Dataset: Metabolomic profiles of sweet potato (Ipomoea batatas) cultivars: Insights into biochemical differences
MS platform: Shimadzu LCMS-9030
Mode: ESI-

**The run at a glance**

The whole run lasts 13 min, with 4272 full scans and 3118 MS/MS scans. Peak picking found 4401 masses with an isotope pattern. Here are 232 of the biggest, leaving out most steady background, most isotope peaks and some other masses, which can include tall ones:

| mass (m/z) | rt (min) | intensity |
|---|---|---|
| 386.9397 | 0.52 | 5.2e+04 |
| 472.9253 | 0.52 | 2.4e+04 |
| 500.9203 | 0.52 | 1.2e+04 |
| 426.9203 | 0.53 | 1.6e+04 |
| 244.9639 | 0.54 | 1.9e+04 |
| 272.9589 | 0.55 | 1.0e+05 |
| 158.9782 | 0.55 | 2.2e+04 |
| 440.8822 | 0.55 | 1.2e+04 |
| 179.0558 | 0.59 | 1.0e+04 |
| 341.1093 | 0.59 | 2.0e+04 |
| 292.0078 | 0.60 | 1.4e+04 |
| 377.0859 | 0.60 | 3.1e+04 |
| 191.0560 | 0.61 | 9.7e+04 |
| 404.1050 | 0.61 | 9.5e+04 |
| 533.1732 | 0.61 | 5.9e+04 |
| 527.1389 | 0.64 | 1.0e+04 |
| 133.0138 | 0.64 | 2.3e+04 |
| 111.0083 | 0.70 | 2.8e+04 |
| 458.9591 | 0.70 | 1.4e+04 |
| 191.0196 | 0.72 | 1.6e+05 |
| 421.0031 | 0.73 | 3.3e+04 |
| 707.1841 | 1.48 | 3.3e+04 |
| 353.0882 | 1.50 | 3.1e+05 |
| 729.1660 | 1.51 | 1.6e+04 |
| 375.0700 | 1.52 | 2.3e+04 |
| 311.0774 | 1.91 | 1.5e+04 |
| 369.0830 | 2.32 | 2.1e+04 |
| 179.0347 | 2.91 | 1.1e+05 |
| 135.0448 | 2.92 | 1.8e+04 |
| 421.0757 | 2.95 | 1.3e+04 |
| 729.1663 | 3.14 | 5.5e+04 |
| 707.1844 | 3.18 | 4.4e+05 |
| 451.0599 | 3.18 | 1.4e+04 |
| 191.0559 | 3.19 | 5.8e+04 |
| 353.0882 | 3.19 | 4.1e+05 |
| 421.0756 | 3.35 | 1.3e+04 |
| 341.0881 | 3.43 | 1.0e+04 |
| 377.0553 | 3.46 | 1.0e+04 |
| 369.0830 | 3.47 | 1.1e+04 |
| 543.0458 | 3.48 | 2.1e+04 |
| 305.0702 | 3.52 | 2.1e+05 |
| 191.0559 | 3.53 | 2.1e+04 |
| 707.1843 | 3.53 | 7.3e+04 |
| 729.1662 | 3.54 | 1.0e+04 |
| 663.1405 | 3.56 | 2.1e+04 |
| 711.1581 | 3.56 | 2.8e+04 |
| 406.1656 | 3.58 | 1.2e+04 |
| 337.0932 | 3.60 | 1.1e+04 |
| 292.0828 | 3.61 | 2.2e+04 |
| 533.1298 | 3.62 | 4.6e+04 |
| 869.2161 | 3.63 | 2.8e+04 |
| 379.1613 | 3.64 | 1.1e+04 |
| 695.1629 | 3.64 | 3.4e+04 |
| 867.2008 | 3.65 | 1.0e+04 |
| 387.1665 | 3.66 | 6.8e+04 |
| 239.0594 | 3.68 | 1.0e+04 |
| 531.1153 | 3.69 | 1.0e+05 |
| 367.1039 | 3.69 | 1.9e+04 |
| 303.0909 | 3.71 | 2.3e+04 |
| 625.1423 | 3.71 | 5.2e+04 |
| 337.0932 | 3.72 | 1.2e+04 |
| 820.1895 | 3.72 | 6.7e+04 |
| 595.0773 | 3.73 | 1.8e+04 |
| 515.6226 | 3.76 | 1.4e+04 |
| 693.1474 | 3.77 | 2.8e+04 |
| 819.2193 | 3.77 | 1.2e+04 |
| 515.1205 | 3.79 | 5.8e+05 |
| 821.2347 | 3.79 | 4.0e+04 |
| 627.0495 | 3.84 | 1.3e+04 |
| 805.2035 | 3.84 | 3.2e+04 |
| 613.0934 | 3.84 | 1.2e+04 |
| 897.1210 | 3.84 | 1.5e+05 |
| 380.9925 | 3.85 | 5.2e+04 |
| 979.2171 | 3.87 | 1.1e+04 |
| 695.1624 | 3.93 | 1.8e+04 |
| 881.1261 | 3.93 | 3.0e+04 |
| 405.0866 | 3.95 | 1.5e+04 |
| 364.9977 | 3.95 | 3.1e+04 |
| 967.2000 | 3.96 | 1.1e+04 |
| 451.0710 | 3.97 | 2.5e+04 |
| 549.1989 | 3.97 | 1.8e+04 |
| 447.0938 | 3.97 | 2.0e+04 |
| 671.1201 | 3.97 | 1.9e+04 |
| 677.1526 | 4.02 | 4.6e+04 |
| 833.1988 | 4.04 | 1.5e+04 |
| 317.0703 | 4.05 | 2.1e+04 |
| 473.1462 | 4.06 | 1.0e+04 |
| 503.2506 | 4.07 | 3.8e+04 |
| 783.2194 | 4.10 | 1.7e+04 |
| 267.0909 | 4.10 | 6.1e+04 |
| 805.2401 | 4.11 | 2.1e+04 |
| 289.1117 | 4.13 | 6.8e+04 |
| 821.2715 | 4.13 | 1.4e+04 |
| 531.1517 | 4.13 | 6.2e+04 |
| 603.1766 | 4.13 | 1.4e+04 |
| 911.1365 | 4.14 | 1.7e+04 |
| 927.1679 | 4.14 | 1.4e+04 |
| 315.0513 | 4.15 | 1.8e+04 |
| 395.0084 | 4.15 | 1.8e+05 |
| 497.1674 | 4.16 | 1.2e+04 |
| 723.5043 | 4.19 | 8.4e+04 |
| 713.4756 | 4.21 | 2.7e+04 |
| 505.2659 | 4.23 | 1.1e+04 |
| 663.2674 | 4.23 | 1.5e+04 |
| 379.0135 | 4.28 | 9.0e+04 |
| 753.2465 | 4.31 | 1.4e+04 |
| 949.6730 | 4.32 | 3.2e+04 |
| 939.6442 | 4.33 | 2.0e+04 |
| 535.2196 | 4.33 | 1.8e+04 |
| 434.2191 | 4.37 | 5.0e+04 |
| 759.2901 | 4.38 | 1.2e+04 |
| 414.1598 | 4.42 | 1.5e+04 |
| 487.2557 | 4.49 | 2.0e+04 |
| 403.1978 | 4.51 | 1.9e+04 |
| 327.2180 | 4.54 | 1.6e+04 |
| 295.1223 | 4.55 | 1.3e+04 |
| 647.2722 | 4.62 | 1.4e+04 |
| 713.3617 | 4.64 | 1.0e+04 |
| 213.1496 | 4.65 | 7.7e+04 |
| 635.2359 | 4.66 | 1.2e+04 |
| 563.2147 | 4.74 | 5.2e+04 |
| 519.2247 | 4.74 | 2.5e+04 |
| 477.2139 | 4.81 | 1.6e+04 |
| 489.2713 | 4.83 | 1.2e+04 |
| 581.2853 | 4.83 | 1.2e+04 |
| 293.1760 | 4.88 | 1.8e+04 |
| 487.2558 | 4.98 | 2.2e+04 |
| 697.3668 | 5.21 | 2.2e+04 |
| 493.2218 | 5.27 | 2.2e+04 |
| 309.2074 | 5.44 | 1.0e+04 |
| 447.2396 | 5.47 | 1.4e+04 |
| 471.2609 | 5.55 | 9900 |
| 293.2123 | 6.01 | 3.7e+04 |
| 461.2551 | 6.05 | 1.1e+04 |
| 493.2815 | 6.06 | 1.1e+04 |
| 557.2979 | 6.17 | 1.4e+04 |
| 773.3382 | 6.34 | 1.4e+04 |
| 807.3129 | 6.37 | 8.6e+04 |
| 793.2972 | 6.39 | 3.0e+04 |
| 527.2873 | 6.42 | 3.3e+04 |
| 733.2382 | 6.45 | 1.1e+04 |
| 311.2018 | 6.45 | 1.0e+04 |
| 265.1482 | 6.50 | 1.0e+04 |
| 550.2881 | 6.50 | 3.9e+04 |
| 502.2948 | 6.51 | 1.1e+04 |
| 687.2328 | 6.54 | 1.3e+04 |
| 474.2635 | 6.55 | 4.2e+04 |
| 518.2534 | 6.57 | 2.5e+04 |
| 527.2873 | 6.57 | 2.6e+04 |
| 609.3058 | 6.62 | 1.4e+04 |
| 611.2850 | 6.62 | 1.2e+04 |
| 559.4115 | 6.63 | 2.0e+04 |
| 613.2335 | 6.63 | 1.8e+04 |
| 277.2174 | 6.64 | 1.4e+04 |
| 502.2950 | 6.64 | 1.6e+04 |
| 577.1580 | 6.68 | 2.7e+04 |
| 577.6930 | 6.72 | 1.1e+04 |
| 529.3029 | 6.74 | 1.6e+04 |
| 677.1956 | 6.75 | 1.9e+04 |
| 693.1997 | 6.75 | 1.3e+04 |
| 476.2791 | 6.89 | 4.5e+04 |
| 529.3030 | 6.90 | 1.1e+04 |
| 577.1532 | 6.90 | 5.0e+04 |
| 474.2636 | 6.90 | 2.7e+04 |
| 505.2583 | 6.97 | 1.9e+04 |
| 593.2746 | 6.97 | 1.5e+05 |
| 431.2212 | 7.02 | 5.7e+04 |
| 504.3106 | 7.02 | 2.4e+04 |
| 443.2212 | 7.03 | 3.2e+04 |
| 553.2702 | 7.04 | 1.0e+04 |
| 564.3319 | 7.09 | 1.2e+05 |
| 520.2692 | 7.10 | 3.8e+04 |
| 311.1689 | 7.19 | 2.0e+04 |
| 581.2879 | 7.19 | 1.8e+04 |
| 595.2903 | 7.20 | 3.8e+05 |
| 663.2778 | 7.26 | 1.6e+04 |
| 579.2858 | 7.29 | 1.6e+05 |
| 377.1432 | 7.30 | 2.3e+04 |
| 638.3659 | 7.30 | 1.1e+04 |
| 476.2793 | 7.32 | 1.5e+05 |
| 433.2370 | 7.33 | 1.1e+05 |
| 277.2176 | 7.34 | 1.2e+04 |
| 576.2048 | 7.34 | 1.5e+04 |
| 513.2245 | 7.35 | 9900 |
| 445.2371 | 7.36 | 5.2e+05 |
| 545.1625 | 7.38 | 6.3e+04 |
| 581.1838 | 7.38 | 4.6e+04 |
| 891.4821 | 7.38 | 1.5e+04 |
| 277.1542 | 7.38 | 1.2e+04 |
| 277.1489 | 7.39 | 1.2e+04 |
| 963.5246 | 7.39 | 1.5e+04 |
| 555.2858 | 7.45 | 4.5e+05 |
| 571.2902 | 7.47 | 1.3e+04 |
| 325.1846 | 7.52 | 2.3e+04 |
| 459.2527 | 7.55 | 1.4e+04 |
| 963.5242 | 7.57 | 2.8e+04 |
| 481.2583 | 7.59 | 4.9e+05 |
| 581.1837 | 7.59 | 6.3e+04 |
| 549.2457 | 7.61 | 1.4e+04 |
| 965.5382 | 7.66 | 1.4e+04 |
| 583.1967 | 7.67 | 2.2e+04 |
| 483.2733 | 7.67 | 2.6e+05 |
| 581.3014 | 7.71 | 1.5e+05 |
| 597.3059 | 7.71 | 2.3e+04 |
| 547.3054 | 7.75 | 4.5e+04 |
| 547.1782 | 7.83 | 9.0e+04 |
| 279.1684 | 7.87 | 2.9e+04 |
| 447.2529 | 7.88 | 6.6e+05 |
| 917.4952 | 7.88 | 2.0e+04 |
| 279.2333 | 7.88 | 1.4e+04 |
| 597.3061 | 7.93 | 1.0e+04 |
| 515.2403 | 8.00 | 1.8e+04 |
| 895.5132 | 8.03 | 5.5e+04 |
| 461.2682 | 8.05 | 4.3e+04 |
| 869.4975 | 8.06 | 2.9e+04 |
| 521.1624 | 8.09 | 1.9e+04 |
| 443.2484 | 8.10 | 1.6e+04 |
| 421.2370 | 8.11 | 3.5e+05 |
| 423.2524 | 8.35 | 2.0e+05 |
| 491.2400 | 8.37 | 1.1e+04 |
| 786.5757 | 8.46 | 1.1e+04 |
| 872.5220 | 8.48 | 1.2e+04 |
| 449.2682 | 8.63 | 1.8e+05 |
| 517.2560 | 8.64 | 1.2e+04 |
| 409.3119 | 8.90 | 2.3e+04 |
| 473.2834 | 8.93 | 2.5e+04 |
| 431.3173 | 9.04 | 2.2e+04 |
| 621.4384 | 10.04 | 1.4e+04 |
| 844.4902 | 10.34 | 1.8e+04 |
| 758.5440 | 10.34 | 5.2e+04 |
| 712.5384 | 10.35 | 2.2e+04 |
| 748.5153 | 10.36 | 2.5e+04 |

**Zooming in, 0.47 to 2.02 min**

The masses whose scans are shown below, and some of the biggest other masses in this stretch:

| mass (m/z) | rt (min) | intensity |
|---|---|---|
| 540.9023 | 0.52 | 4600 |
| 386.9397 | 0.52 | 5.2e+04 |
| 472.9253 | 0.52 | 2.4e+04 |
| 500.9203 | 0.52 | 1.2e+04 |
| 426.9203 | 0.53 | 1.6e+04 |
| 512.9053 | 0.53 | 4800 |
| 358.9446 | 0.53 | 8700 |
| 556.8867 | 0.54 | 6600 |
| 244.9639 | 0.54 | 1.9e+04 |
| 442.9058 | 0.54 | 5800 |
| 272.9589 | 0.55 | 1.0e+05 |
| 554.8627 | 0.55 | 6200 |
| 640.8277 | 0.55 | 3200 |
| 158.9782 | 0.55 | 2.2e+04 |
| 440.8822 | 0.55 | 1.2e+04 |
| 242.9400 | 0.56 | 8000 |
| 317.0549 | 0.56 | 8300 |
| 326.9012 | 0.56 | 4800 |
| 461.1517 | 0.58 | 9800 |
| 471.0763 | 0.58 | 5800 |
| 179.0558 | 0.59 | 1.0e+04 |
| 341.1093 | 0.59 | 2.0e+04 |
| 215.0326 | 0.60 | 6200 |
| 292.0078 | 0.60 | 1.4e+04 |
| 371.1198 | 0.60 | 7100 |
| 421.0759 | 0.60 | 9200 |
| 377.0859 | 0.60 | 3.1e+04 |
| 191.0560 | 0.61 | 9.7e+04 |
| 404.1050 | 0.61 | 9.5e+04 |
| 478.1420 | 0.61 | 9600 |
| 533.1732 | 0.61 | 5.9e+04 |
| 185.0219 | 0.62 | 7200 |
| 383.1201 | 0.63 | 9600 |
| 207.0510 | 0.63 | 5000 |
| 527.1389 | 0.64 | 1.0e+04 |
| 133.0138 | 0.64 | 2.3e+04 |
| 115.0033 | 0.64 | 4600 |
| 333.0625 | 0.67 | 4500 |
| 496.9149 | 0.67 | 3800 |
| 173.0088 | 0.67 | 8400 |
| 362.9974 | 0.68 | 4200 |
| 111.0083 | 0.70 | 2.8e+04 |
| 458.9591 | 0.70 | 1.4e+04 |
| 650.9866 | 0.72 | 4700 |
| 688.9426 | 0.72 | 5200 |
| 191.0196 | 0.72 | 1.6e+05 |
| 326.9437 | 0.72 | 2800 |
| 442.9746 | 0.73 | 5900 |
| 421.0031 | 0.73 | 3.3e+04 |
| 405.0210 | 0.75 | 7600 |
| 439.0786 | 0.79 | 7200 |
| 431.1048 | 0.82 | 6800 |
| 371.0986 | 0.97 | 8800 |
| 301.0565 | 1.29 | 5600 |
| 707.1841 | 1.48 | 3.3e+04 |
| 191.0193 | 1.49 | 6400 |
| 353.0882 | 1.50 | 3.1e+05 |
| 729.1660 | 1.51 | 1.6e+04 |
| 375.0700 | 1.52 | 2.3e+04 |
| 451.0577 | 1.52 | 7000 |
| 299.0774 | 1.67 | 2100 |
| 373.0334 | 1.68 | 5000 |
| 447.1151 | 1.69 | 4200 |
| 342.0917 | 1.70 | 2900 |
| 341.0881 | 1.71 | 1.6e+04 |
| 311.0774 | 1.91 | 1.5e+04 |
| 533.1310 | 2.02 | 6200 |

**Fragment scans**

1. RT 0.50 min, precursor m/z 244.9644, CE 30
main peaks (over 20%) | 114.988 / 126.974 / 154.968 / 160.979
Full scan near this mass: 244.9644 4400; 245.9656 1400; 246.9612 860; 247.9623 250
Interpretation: Reads as inorganic or metal-containing ion.

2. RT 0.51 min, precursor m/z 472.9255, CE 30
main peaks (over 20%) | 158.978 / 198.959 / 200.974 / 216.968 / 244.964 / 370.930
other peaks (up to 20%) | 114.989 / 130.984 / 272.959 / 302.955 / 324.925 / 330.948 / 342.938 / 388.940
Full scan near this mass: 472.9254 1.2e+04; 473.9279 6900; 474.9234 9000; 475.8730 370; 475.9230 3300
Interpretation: Reads as inorganic or metal-containing ion.

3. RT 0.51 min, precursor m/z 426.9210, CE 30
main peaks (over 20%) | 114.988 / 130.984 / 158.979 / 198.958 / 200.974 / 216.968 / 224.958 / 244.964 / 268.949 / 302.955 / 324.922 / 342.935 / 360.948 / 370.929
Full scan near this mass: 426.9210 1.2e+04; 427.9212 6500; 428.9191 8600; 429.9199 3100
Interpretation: Reads as inorganic or metal-containing ion.

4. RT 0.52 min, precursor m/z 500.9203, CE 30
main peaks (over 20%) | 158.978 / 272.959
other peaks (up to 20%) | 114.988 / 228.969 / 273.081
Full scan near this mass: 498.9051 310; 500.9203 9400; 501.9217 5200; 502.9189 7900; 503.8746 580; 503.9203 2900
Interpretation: Reads as inorganic or metal-containing ion.

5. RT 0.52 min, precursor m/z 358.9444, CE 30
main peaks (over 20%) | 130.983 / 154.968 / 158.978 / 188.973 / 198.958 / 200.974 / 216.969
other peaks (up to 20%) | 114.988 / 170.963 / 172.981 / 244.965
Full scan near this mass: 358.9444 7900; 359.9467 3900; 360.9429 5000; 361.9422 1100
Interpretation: Reads as inorganic or metal-containing ion.

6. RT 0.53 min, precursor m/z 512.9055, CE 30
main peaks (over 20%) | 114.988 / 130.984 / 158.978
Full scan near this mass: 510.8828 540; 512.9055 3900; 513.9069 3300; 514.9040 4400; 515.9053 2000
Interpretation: Reads as inorganic or metal-containing ion.

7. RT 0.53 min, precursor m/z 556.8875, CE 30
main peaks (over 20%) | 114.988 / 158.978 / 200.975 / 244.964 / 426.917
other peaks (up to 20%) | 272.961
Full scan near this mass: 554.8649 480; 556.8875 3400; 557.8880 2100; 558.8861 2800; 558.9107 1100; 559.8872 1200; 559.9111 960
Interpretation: Reads as inorganic or metal-containing ion.

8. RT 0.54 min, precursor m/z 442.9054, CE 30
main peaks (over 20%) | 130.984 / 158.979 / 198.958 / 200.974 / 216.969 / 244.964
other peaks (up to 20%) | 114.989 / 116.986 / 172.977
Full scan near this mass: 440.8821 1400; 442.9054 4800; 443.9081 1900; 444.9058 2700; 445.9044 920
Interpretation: Reads as inorganic or metal-containing ion.

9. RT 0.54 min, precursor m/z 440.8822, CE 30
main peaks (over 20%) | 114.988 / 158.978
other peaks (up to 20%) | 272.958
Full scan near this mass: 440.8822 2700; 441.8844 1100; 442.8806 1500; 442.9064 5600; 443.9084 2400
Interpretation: Reads as inorganic or metal-containing ion. This scan alone may not settle the call.

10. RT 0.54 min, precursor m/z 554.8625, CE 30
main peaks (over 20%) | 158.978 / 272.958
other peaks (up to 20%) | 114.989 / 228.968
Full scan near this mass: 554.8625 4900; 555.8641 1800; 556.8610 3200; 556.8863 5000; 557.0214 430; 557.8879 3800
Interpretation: Reads as inorganic or metal-containing ion.

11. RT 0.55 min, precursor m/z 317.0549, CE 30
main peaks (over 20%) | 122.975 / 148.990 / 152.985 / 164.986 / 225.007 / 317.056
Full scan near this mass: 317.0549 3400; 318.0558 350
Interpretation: Likely formula C9H18O10S ([M-H]-, ion C9H17O10S-).
Possible structures for C9H18O10S [M-H]- (probability):
O=S(=O)(O)CC1OC(OCC(O)CO)C(O)C(O)C1O, p=0.35
O=S(=O)(O)CC1OC(OC(CO)CO)C(O)C(O)C1O, p=0.25
none of these, p=0.40
Peaks:
317.056 = C9H17O10S- precursor
225.007 = C6H9O7S- loss of C3H8O3
164.986 = C4H5O5S- loss of C5H12O5
148.990 = C4H5O4S- loss of C5H12O6
122.975 = C2H3O4S- loss of C7H14O6

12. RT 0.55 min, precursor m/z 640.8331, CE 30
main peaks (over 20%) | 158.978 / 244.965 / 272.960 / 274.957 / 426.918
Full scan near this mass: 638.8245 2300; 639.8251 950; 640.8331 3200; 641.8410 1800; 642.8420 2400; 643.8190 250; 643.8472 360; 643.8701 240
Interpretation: Reads as inorganic or metal-containing ion.

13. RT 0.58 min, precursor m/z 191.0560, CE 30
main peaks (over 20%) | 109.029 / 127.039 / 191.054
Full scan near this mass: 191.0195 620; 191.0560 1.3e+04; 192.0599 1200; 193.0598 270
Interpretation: Likely formula C6H10O4 ([M+HCOO]-, ion C7H11O6-).
Possible structures for C6H10O4 [M+HCOO]- (probability):
Conduritol, OC1C=CC(O)C(O)C1O, p=0.37
none of these, p=0.63
Peaks:
191.054 = C7H11O6- precursor
109.029 = C6H5O2-

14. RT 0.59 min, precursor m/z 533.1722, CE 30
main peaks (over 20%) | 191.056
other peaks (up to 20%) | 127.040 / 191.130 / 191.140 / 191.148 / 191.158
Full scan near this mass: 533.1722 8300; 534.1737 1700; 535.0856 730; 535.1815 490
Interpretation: Tentative composition C19H33O17-. This scan alone may not settle the call.
Peaks:
191.056 = C7H11O6-

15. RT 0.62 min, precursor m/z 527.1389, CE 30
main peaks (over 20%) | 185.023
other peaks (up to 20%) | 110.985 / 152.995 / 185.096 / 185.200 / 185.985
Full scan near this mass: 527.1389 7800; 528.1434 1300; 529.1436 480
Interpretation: Candidate ion formulas, none certain: C27H29O7P2- 0.26; C16H32O17P- 0.17. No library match.

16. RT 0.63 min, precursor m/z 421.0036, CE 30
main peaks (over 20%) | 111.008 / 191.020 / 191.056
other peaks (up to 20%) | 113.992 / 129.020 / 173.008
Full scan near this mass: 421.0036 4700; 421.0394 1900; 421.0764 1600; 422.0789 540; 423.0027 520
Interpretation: Candidate ion formulas, none certain: C10H14O16P- 0.83. If right, neutral C10H15O16P, [M-H]-. Under C10H14O16P-: peaks explained: 191.056 C7H11O6-, 191.020 C6H7O7-, 173.008 C6H5O6-, 129.020 C5H5O4-, 111.008 C5H3O3-. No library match.

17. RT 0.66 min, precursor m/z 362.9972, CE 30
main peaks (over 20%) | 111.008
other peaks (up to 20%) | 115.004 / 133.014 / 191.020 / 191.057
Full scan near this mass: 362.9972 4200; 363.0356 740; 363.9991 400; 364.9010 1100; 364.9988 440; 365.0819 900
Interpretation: Low-mass fragments fit 115.004 C4H3O4-, 111.008 C5H3O3-. Formula: undetermined. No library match.

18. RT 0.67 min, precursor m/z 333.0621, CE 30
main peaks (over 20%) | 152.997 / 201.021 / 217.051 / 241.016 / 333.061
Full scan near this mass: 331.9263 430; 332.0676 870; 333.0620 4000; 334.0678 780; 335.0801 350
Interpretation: Tentative composition C16H13O8-. This scan alone may not settle the call.
Possible structures for C16H14O8 [M-H]- (probability):
O=C(O)COc1cc(OCC(=O)O)c2c3c(c(=O)oc2c1)CCC3, p=0.17
none of these, p=0.83
Peaks:
333.061 = C16H13O8- precursor
217.051 = C12H9O4- loss of C4H4O4

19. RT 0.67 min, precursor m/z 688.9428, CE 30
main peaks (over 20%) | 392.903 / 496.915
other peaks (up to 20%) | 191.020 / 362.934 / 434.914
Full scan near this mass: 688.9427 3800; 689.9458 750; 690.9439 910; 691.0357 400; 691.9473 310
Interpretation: Reads as inorganic or metal-containing ion.

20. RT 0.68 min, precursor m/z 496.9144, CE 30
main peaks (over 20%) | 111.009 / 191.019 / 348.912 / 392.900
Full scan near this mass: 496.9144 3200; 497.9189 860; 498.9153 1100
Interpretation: Reads as inorganic or metal-containing ion. This scan alone may not settle the call.

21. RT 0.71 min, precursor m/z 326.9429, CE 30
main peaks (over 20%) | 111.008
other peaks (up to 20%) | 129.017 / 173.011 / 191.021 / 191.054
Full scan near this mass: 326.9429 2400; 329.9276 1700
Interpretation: Low-mass fragments fit 111.008 C5H3O3-. Candidate ion formulas, none certain: C11H5BrFN2O4- 0.17. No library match.

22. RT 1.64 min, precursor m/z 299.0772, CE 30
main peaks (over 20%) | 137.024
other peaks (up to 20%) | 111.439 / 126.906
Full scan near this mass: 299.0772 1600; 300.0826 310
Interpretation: Likely formula C13H16O8 ([M-H]-, ion C13H15O8-). This scan alone may not settle the call.
Peaks:
137.024 = C7H5O3- loss of C6H10O5

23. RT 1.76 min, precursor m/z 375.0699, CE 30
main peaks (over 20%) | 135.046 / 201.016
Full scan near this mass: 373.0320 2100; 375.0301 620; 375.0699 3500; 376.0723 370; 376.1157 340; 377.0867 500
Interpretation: Likely Chlorogenic Acid, O=C(C=Cc1ccc(O)c(O)c1)OC1CC(O)(C(=O)O)CC(O)C1O or a close isomer (C16H18O9, [M+Na-2H]-). Likely class: Cinnamic acids and derivatives. Another ion of the same compound would help confirm this.
Peaks:
201.016 = C9H6NaO4- loss of C7H10O5
135.046 = C8H7O2-

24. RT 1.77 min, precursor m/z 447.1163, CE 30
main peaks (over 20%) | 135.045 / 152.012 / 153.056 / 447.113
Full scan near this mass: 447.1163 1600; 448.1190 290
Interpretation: Likely formula C18H24O13 ([M-H]-, ion C18H23O13-). This scan alone may not settle the call.
Possible structures for C18H24O13 [M-H]- (probability):
O=C(O)c1cc(OC2OC(CO)C(O)C(O)C2OC2OCC(O)(CO)C2O)ccc1O, p=0.29
none of these, p=0.71
Peaks:
447.113 = C18H23O13- precursor
153.056 = C8H9O3-
152.012 = C7H4O4-•
135.045 = C8H7O2-

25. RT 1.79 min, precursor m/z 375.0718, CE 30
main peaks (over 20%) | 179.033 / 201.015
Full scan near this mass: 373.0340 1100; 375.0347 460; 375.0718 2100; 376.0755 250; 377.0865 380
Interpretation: Tentative composition C16H16NaO9-. Another ion of the same compound would help confirm this.

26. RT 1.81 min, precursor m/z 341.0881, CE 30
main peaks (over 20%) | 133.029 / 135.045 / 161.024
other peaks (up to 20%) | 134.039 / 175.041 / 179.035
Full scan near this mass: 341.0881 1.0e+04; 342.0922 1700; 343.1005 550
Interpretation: Likely formula C15H18O9 ([M-H]-, ion C15H17O9-). Likely class: Cinnamic acids and derivatives.
Possible structures for C15H18O9 [M-H]- (probability):
O=C(C=Cc1ccc(O)c(O)c1)OC1C(O)OC(CO)C(O)C1O, p=0.08
O=C(C=Cc1ccc(O)c(O)c1)OC1C(O)C(O)OC(CO)C1O, p=0.05
Caffeic acid hexoside, O=C(C=Cc1ccc(O)c(O)c1)OC1OC(CO)C(O)C(O)C1O, p=0.03
none of these, p=0.84
Peaks:
179.035 = C9H7O4- loss of C6H10O5
175.041 = C10H7O3- loss of C5H10O6
161.024 = C9H5O3- loss of C6H12O6
135.045 = C8H7O2-
133.029 = C8H5O2-

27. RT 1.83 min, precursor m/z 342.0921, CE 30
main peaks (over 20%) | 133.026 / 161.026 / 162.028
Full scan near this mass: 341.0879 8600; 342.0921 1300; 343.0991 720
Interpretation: Ion formula C15H17O9-; adduct and structure open. The selected precursor is its M+1 isotope peak.

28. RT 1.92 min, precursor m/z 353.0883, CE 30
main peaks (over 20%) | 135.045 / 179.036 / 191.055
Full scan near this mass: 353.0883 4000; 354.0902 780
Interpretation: Elutes with scan 23, and together they fit one molecule, C16H18O9, as [M+Na-2H]- there and [M-H]- here. [M-H]- of C16H18O9, probably Chlorogenic Acid, O=C(C=Cc1ccc(O)c(O)c1)OC1CC(O)(C(=O)O)CC(O)C1O. Likely class: Cinnamic acids and derivatives.
Possible structures for C16H18O9 [M-H]- (probability):
Chlorogenic Acid, O=C(C=Cc1ccc(O)c(O)c1)OC1CC(O)(C(=O)O)CC(O)C1O, p=0.86
Cryptochlorogenic acid, O=C(C=Cc1ccc(O)c(O)c1)OC1C(O)CC(O)(C(=O)O)CC1O, p=0.04
none of these, p=0.10
Peaks:
191.055 = C7H11O6- quinate
179.036 = C9H7O4- caffeate
135.045 = C8H7O2-

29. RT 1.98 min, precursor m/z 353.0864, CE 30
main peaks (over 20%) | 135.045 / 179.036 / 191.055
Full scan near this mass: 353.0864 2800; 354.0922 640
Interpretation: This mass peaks at the same time as that of scan 23, and together they fit one molecule, C16H18O9, as [M+Na-2H]- there and [M-H]- here. [M-H]- of C16H18O9, probably Chlorogenic Acid, O=C(C=Cc1ccc(O)c(O)c1)OC1CC(O)(C(=O)O)CC(O)C1O. Likely class: Cinnamic acids and derivatives.
Possible structures for C16H18O9 [M-H]- (probability):
Chlorogenic Acid, O=C(C=Cc1ccc(O)c(O)c1)OC1CC(O)(C(=O)O)CC(O)C1O, p=0.86
Cryptochlorogenic acid, O=C(C=Cc1ccc(O)c(O)c1)OC1C(O)CC(O)(C(=O)O)CC1O, p=0.04
none of these, p=0.10
Peaks:
191.055 = C7H11O6- quinate
135.045 = C8H7O2-

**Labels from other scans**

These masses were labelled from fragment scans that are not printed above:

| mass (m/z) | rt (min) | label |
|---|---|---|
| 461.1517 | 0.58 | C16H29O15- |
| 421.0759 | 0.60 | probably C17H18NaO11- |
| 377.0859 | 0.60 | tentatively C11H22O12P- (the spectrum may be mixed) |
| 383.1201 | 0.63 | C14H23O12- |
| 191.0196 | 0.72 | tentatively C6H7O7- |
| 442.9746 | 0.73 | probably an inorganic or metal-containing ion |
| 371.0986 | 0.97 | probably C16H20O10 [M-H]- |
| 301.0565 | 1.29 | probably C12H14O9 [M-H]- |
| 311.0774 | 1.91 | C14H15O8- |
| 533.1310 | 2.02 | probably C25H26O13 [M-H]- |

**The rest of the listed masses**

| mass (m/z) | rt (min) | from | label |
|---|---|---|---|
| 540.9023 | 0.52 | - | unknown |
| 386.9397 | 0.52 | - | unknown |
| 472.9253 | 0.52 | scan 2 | probably an inorganic or metal-containing ion |
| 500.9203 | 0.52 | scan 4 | probably an inorganic or metal-containing ion |
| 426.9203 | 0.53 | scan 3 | probably an inorganic or metal-containing ion |
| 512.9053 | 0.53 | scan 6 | probably an inorganic or metal-containing ion |
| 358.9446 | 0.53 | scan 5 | probably an inorganic or metal-containing ion |
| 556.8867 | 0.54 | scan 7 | probably an inorganic or metal-containing ion |
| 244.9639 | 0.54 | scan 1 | probably an inorganic or metal-containing ion |
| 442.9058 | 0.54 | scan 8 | probably an inorganic or metal-containing ion |
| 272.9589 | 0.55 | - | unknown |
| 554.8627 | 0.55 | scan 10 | probably an inorganic or metal-containing ion |
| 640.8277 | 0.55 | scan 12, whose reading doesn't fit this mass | unknown |
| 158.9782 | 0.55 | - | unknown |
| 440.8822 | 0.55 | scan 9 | probably an inorganic or metal-containing ion |
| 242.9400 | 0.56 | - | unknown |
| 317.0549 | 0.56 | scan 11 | probably C9H18O10S [M-H]- |
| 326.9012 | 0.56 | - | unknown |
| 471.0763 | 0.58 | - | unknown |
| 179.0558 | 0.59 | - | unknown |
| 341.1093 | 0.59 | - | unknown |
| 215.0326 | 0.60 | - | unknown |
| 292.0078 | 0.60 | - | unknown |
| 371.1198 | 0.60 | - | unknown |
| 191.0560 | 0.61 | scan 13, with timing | C7H11O6-, probably an in-source fragment of the molecule that gives 533.1732 (tentatively C19H33O17-) |
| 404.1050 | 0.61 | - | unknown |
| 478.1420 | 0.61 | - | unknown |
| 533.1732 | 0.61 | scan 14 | tentatively C19H33O17- |
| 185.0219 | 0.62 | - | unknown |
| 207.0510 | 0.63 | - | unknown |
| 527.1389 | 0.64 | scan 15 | unknown |
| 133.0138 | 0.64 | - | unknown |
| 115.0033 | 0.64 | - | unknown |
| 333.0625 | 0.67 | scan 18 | tentatively C16H13O8- |
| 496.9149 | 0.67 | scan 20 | probably an inorganic or metal-containing ion |
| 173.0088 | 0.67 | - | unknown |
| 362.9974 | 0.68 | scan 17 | unknown |
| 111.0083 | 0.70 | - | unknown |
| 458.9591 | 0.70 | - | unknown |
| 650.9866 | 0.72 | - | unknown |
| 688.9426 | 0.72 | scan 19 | probably an inorganic or metal-containing ion |
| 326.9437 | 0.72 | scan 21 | unknown |
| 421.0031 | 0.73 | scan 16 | unknown |
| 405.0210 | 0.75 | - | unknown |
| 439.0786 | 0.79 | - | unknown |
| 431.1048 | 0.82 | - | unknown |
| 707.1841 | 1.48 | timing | probably [2M-H]- of the molecule that gives 353.0882 (likely Chlorogenic Acid) |
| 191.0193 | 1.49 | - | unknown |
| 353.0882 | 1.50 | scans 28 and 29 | likely Chlorogenic Acid, C16H18O9 [M-H]- |
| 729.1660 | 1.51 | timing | probably [2M+Na-2H]- of the molecule that gives 353.0882 (likely Chlorogenic Acid) |
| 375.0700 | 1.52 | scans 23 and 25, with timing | probably [M+Na-2H]- of the molecule that gives 353.0882 (likely Chlorogenic Acid) |
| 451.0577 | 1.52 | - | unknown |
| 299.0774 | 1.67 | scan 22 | probably C13H16O8 [M-H]- |
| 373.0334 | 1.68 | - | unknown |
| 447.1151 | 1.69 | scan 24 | probably C18H24O13 [M-H]- |
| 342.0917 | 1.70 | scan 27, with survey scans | probably an isotope peak of 341.0881 |
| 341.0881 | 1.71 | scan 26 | probably C15H18O9 [M-H]- |

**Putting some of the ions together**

- At 1.50 min, 4 masses probably come from one molecule, likely Chlorogenic Acid (C16H18O9): 353.0882 [M-H]-, 375.0700 [M+Na-2H]-, 707.1841 [2M-H]- and 729.1660 [2M+Na-2H]-.